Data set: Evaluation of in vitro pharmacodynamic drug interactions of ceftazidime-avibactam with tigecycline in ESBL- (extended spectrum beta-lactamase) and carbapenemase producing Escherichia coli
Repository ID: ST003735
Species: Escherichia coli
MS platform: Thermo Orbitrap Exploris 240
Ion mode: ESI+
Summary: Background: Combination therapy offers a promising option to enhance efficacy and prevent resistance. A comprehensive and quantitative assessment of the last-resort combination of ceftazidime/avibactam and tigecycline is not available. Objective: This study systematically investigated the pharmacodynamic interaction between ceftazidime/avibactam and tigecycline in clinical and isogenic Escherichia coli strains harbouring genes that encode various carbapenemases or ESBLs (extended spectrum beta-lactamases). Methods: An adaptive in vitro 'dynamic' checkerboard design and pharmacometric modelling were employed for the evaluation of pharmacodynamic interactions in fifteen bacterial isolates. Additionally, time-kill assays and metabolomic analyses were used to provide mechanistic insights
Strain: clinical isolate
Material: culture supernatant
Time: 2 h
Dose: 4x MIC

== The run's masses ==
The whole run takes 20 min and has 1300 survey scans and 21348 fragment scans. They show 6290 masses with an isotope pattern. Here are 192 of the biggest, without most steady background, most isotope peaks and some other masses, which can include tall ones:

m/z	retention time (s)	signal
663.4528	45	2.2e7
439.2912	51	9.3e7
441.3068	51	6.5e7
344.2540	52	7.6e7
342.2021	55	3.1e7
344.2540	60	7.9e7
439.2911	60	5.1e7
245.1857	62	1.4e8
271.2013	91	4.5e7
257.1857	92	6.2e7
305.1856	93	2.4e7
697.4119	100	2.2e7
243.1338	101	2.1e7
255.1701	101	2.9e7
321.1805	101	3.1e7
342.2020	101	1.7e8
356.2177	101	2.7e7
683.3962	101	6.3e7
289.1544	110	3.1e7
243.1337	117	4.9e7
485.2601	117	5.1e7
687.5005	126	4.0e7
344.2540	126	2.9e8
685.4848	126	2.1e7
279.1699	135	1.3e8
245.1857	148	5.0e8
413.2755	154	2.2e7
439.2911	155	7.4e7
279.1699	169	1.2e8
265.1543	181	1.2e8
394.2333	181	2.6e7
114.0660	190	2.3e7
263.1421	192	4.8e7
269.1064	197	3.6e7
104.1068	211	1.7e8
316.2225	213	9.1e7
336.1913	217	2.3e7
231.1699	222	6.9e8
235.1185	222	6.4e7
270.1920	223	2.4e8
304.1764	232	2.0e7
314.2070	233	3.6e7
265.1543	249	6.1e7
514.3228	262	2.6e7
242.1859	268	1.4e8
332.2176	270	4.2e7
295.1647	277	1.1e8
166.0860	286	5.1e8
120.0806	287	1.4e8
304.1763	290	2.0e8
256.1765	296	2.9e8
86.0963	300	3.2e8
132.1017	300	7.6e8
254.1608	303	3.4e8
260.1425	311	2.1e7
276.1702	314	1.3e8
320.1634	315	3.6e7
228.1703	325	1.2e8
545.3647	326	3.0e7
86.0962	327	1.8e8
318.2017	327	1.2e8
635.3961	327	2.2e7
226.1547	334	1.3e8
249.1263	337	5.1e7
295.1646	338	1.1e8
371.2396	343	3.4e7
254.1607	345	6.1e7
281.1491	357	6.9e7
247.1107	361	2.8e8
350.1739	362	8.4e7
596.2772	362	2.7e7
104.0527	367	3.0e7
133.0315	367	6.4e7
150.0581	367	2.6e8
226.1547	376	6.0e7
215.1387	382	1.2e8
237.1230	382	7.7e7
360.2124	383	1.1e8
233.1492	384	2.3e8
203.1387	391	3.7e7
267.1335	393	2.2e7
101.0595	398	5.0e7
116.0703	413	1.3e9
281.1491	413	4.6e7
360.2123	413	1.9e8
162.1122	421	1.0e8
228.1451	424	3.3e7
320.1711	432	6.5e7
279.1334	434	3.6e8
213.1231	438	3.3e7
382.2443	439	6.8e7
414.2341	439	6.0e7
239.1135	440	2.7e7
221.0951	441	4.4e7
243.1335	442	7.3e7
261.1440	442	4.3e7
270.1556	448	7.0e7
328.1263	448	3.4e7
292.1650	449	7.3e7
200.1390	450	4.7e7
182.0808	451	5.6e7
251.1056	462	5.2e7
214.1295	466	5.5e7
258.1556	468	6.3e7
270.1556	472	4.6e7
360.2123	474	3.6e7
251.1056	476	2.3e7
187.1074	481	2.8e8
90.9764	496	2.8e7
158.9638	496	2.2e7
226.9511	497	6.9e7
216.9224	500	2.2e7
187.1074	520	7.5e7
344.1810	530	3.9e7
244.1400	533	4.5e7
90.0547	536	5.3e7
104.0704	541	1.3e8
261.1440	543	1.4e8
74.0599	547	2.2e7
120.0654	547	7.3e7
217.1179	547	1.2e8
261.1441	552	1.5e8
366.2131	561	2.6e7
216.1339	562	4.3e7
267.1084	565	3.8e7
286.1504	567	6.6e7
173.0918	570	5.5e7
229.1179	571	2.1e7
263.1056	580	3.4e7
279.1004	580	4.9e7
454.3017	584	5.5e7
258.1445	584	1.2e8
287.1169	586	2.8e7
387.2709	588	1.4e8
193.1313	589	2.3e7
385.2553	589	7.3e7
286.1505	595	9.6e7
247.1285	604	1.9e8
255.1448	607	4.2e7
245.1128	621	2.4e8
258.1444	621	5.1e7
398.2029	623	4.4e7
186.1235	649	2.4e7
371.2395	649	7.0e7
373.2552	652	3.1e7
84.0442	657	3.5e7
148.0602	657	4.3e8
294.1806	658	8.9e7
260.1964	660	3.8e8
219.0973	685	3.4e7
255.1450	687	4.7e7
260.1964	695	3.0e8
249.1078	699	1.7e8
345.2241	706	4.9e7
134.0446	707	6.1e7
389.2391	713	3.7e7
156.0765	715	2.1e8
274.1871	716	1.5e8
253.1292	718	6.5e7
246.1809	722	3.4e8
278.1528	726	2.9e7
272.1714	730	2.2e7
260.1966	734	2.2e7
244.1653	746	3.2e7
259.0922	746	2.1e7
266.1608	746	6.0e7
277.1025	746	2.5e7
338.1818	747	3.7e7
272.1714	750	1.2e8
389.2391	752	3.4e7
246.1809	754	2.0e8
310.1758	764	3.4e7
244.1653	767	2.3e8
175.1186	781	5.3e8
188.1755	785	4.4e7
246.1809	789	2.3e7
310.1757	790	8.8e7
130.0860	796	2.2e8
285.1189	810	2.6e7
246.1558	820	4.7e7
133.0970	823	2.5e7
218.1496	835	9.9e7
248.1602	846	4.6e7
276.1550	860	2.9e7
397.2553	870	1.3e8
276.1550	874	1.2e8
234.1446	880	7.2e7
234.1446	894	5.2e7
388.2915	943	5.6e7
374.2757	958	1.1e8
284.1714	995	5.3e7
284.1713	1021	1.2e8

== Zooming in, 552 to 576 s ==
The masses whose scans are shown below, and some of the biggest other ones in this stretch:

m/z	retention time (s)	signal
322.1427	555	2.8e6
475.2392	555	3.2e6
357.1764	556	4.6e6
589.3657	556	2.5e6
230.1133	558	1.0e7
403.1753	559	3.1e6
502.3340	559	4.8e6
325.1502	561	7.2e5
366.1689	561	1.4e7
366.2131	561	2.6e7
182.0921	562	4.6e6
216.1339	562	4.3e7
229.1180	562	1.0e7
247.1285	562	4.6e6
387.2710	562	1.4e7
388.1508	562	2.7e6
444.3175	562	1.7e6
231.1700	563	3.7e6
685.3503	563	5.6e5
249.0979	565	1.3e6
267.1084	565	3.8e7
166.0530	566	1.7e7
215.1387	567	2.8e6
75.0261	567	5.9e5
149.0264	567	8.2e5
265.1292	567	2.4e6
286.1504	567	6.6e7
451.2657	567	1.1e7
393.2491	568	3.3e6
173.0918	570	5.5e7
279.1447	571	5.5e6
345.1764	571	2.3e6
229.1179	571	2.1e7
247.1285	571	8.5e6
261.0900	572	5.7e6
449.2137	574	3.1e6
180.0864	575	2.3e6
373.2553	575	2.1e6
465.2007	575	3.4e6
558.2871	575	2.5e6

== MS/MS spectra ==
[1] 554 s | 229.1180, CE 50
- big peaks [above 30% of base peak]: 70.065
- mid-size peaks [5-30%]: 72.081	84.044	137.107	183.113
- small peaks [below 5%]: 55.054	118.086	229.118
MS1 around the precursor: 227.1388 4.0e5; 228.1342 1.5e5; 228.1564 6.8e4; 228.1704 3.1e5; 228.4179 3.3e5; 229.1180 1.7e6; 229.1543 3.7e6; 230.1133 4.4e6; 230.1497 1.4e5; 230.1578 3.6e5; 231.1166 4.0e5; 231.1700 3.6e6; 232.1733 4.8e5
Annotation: Ion C10H17N2O4+, likely [M+H]+ of C10H16N2O4; structure open. Confidence 0.95. Likely class: Carboxylic acids and derivatives.
Peaks:
70.065 C4H8N+
72.081 C4H10N+
84.044 C4H6NO+
137.107 C8H13N2+ (C2H4O4 lost)
183.113 C9H15N2O2+ (CH2O2 lost)
229.118 C10H17N2O4+ (precursor)

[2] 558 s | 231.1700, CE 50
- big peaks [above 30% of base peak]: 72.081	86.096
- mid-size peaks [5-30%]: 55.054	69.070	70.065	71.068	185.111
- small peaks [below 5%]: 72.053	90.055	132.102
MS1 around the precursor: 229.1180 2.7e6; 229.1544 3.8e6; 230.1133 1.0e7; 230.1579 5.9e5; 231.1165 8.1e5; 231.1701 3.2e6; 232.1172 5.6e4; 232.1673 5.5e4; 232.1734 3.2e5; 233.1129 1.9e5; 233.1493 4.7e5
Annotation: Ion C11H23N2O3+, likely [M+H]+ of C11H22N2O3; structure open. Confidence 0.98.
Peaks:
55.054 C4H7+
69.070 C5H9+
70.065 C4H8N+
72.081 C4H10N+
86.096 C5H12N+

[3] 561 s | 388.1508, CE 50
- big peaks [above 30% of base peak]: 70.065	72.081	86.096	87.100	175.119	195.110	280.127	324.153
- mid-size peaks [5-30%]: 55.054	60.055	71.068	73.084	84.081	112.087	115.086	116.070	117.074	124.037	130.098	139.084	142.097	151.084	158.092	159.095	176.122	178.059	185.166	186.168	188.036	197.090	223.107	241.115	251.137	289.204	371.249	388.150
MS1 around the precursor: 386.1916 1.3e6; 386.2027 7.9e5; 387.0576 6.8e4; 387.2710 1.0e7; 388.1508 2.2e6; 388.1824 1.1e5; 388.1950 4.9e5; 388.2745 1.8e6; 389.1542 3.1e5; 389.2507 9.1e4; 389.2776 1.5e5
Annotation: Ion C14H27N3NaO6S+, likely [M+Na]+ of C14H27N3O6S; structure open. Confidence 0.92.
Peaks:
55.054 C4H7+
70.065 C4H8N+
72.081 C4H10N+
84.081 C5H10N+
86.096 C5H12N+
112.087 C5H10N3+
115.086 C5H11N2O+
116.070 C5H10NO2+
124.037 C4H7NNaO2+
130.098 C5H12N3O+
139.084 C5H12N2NaO+
142.097 C6H12N3O+
151.084 C6H12N2NaO+
158.092 C6H12N3O2+
159.095 C7H15N2S+
176.122 C7H18N3S+
178.059 C6H9N3NaO2+
185.166 C10H21N2O+
188.036 C5H11NNaO3S+
195.110 C8H16N2NaO2+
197.090 C7H14N2NaO3+
223.107 C11H15N2O3+
241.115 C9H18N2NaO4+
251.137 C11H20N2NaO3+
280.127 C11H19N3NaO4+
324.153 C13H23N3NaO5+ (CH4OS lost)
388.150 C14H27N3NaO6S+ (precursor)

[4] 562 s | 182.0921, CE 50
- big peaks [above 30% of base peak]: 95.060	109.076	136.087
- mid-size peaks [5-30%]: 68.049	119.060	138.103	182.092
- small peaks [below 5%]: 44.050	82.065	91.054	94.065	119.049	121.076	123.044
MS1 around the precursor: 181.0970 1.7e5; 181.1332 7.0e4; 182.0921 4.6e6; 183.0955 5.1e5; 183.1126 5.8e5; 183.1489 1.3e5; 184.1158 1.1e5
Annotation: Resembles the [M+H]+ spectrum of histidine (NC(Cc1cnc[nH]1)C(=O)O, m/z 156.0768); the precursor differs by +C2H2. 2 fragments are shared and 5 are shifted. That gives C8H11N3O2 ([M+H]+). The link is tentative.
Peaks:
68.049 C4H6N+
82.065 C5H8N+
94.065 C6H8N+ (C2H4N2O2 lost)
95.060 C5H7N2+ (C3H5NO2 lost)
109.076 C6H9N2+ (C2H3NO2 lost)
119.060 C7H7N2+ (CH5NO2 lost)
121.076 C7H9N2+ (CH3NO2 lost)
136.087 C7H10N3+ (CH2O2 lost)
182.092 C8H12N3O2+ (precursor)

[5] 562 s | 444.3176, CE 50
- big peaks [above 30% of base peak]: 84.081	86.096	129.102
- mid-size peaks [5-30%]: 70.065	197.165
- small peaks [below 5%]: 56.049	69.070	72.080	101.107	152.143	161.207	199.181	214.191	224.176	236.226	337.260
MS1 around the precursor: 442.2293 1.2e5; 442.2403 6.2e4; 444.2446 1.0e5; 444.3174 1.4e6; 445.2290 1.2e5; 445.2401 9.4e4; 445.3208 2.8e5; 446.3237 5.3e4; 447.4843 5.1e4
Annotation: Ion C21H42N5O5+, likely [M+H]+ of C21H41N5O5; structure open. Confidence 0.95.
Peaks:
70.065 C4H8N+
84.081 C5H10N+
86.096 C5H12N+
101.107 C5H13N2+
129.102 C6H13N2O+
197.165 C11H21N2O+
214.191 C11H24N3O+

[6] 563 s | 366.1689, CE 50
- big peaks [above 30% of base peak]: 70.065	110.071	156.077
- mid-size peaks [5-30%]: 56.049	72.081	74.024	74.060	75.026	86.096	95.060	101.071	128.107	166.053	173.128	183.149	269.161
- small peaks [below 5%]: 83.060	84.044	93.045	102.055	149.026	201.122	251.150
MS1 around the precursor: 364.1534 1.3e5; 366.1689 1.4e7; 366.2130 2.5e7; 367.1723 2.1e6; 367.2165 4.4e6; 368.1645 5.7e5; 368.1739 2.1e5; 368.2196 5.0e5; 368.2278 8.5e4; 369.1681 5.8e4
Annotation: Appears at about the same time as scan 3, and together they fit one molecule, C14H27N3O6S, as [M+Na]+ there and [M+H]+ here. So this ion is probably C14H28N3O6S+.
Possible structures for C14H27N3O6S [M+H]+ (probability):
CC(C)C(NC(=O)C(N)C(C)O)C(=O)NC(CCS(C)=O)C(=O)O (in silico): 18%
none of these: 82%
Peaks:
56.049 C3H6N+
70.065 C4H8N+
72.081 C4H10N+
74.024 C2H4NO2+
74.060 C3H8NO+
83.060 C4H7N2+
86.096 C5H12N+
95.060 C5H7N2+
101.071 C4H9N2O+
110.071 C5H8N3+
128.107 C7H14NO+
156.077 C6H10N3O2+
166.053 C5H12NO3S+
173.128 C8H17N2O2+
183.149 C10H19N2O+

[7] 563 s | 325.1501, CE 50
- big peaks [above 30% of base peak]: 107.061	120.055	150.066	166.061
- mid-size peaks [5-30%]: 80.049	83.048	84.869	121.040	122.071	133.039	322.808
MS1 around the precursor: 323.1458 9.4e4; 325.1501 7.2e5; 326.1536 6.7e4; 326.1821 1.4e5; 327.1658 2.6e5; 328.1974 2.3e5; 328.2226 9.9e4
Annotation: Ion formula C14H21N4O5+; adduct and structure open. Confidence 0.97.
Peaks:
80.049 C5H6N+
83.048 C5H7O+
107.061 C6H7N2+
120.055 C6H6N3+
121.040 C6H5N2O+
122.071 C6H8N3+
133.039 C7H5N2O+
150.066 C7H8N3O+
166.061 C7H8N3O2+

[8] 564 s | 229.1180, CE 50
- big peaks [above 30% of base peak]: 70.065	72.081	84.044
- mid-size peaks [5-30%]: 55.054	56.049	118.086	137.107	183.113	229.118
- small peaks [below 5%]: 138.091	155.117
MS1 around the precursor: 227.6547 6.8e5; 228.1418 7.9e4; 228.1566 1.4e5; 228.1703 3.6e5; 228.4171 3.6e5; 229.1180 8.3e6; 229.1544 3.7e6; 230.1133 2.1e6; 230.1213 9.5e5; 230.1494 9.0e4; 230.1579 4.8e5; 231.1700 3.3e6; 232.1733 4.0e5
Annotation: Ion formula C10H17N2O4+; adduct and structure open. Confidence 1.00. Likely class: Carboxylic acids and derivatives.
Possible structures for C10H16N2O4 [M+H]+ (probability):
Pyroglutamylvaline, CC(C)C(NC(=O)C1CCC(=O)N1)C(=O)O: 29%
3-(3,6-dioxo-5-propan-2-ylpiperazin-2-yl)propanoic acid, CC(C)C1NC(=O)C(CCC(=O)O)NC1=O: 7%
none of these: 64%
Peaks:
55.054 C4H7+
56.049 C3H6N+
70.065 C4H8N+
72.081 C4H10N+
84.044 C4H6NO+
118.086 C5H12NO2+
137.107 C8H13N2+ (C2H4O4 lost)
138.091 C8H12NO+ (C2H5NO3 lost)
183.113 C9H15N2O2+ (CH2O2 lost)
229.118 C10H17N2O4+ (precursor)

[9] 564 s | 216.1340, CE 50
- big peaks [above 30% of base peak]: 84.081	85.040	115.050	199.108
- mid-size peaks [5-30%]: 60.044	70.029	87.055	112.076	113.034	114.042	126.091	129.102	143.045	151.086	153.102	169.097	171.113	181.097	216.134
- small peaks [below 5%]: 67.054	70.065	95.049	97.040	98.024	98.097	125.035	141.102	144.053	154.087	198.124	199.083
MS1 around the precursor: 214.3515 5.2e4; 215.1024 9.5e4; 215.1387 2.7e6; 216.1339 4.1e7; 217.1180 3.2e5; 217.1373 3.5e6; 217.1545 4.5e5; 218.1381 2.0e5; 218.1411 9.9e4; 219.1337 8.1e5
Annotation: Ion formula C9H18N3O3+; adduct and structure open. Confidence 0.99.
Peaks:
60.044 C2H6NO+
67.054 C5H7+
70.029 C3H4NO+
84.081 C5H10N+
85.040 C3H5N2O+
87.055 C3H7N2O+
112.076 C6H10NO+
113.034 C4H5N2O2+
115.050 C4H7N2O2+
126.091 C7H12NO+ (C2H6N2O2 lost)
129.102 C6H13N2O+ (C3H5NO2 lost)
143.045 C5H7N2O3+ (C4H11N lost)
151.086 C8H11N2O+
153.102 C8H13N2O+ (CH5NO2 lost)
169.097 C8H13N2O2+ (CH5NO lost)
171.113 C8H15N2O2+ (CH3NO lost)
181.097 C9H13N2O2+ (H2O + NH3 lost)
199.108 C9H15N2O3+ (NH3 lost)
216.134 C9H18N3O3+ (precursor)

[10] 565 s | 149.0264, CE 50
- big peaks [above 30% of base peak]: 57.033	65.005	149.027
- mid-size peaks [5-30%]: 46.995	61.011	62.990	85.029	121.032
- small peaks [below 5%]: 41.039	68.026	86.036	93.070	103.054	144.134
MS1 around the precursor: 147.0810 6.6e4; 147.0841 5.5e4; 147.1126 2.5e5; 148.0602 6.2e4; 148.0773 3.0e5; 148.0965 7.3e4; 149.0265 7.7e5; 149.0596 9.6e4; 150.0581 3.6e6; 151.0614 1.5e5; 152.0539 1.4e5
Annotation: Ion formula C5H9O3S+; adduct and structure open. Confidence 0.99.
Peaks:
46.995 CH3S+
57.033 C3H5O+ (C2H4O2S lost)
61.011 C2H5S+ (C3H4O3 lost)
62.990 CH3OS+ (C4H6O2 lost)
65.005 CH5OS+ (C4H4O2 lost)
85.029 C4H5O2+ (CH4OS lost)
121.032 C4H9O2S+ (CO lost)
149.027 C5H9O3S+ (precursor)

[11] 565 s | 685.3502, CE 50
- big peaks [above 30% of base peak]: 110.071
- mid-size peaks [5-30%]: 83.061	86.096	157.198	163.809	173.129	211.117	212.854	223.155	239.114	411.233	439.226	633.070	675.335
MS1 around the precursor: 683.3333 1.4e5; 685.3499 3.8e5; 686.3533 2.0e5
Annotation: Ion C29H49N8O11+, likely [M+H]+ of C29H48N8O11; structure open. Confidence 0.91. Likely class: Peptidomimetics.
Peaks:
83.061 C4H7N2+
86.096 C5H12N+
110.071 C5H8N3+
173.129 C8H17N2O2+
211.117 C8H19O6+
239.114 C10H15N4O3+
411.233 C17H35N2O9+
439.226 C14H31N8O8+

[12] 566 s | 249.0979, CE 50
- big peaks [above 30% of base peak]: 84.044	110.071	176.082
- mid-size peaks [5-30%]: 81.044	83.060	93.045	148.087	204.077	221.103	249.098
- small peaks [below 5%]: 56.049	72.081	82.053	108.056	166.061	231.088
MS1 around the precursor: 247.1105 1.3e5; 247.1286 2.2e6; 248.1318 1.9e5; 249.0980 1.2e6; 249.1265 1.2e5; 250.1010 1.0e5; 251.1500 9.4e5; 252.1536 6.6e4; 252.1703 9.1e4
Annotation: Ion formula C11H13N4O3+; adduct and structure open. May be an in-source fragment. Confidence 1.00.
Peaks:
81.044 C4H5N2+
83.060 C4H7N2+
84.044 C4H6NO+
93.045 C5H5N2+
110.071 C5H8N3+
148.087 C8H10N3+
176.082 C9H10N3O+ (C2H3NO2 lost)
204.077 C10H10N3O2+ (CH3NO lost)
221.103 C10H13N4O2+ (CO lost)
249.098 C11H13N4O3+ (precursor)

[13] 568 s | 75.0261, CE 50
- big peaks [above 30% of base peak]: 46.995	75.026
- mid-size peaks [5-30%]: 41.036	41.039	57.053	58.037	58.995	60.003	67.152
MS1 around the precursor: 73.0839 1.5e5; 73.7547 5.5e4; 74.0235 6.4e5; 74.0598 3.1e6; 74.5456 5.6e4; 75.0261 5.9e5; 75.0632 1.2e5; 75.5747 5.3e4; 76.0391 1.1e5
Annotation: Tentative composition C3H7S+. May be an in-source fragment. Confidence 0.83.
Peaks:
41.039 C3H5+ (H2S lost)
46.995 CH3S+ (C2H4 lost)
58.995 C2H3S+ (CH4 lost)
75.026 C3H7S+ (precursor)

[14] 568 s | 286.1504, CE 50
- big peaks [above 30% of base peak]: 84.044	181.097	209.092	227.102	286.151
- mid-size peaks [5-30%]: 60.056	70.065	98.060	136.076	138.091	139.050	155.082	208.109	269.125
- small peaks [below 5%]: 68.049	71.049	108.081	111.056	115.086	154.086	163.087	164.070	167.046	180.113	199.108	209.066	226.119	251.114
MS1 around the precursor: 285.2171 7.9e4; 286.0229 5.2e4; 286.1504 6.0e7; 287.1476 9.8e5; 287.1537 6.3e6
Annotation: Ion C11H20N5O4+, likely [M+H]+ of C11H19N5O4; structure open. Confidence 0.99. Likely class: Carboxylic acids and derivatives.
Possible structures for C11H19N5O4 [M+H]+ (probability):
cyclo(L-arginyl-glutamyl), N=C(N)NCCCC1NC(=O)C(CCC(=O)O)NC1=O: 48%
none of these: 52%
Peaks:
70.065 C4H8N+
84.044 C4H6NO+
98.060 C5H8NO+
136.076 C8H10NO+
138.091 C8H12NO+
139.050 C6H7N2O2+
155.082 C7H11N2O2+
181.097 C9H13N2O2+
208.109 C10H14N3O2+ (CH6N2O2 lost)
209.092 C10H13N2O3+ (CH7N3O lost)
226.119 C10H16N3O3+ (CH4N2O lost)
227.102 C10H15N2O4+ (CH5N3 lost)
251.114 C11H15N4O3+ (H2O + NH3 lost)
269.125 C11H17N4O4+ (NH3 lost)
286.151 C11H20N5O4+ (precursor)

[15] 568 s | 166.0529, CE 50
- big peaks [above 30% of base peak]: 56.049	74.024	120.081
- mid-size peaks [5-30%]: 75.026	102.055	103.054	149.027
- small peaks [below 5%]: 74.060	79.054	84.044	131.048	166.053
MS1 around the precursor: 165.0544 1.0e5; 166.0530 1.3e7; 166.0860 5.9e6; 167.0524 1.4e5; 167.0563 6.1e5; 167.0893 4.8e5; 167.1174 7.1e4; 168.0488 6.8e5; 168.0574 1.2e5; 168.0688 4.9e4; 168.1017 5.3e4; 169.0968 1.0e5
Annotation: Ion formula C5H12NO3S+; adduct and structure open. Confidence 1.00. Likely class: Carboxylic acids and derivatives.
Peaks:
56.049 C3H6N+
74.024 C2H4NO2+ (C3H8OS lost)
74.060 C3H8NO+ (C2H4O2S lost)
102.055 C4H8NO2+ (CH4OS lost)
149.027 C5H9O3S+ (NH3 lost)
166.053 C5H12NO3S+ (precursor)

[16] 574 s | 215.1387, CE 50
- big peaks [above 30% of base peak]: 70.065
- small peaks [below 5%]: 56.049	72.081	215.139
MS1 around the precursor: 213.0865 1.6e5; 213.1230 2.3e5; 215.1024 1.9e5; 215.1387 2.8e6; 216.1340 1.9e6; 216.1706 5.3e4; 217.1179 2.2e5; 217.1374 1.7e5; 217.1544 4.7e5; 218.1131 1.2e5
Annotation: Ion formula C10H19N2O3+; adduct and structure open. Confidence 1.00. Likely class: Carboxylic acids and derivatives.
Peaks:
70.065 C4H8N+
215.139 C10H19N2O3+ (precursor)

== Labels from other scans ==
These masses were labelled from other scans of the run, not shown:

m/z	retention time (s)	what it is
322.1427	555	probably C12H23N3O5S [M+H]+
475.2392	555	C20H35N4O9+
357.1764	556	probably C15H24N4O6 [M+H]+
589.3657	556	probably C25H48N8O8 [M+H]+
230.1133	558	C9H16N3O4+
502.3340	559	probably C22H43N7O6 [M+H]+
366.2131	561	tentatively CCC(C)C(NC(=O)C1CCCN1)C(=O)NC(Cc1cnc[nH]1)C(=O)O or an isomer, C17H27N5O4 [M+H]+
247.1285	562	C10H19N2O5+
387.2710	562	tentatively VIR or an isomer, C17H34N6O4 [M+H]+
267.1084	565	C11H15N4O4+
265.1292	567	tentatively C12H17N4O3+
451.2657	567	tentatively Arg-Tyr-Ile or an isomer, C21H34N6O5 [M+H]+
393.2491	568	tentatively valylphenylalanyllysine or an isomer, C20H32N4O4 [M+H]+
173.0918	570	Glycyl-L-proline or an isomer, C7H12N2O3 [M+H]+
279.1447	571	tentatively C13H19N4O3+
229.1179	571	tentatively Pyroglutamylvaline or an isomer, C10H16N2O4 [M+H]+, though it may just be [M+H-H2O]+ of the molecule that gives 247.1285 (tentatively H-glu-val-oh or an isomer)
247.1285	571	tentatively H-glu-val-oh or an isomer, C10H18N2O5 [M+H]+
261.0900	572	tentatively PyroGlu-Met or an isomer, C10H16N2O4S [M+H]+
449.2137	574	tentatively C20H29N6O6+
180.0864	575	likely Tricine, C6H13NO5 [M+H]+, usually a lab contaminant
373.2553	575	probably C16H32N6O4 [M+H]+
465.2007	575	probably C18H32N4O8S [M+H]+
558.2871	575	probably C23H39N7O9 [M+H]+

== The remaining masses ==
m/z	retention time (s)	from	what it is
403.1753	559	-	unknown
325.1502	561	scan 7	C14H21N4O5+
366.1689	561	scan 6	probably C14H27N3O6S [M+H]+
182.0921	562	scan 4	probably C8H11N3O2 [M+H]+
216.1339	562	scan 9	C9H18N3O3+
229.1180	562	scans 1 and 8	probably C10H16N2O4 [M+H]+
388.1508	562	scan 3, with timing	probably [M+Na]+ of the molecule that gives 366.1689 (C14H27N3O6S)
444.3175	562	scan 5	probably C21H41N5O5 [M+H]+
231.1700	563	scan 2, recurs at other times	probably C11H22N2O3 [M+H]+ (perhaps background, or a peak's tail)
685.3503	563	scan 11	probably C29H48N8O11 [M+H]+
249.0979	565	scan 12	C11H13N4O3+
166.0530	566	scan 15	C5H12NO3S+
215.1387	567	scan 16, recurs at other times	C10H19N2O3+ (perhaps background, or a peak's tail)
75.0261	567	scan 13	tentatively C3H7S+
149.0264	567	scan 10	C5H9O3S+
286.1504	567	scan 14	probably C11H19N5O4 [M+H]+
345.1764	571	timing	probably [2M+H]+ of the molecule that gives 173.0918 (Glycyl-L-proline or an isomer)

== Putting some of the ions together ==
- At 561 s, 2 masses probably come from one molecule, C14H27N3O6S: 366.1689 [M+H]+ and 388.1508 [M+Na]+.
- At 570 s, 2 masses probably come from one molecule, Glycyl-L-proline or an isomer (C7H12N2O3): 173.0918 [M+H]+ and 345.1764 [2M+H]+.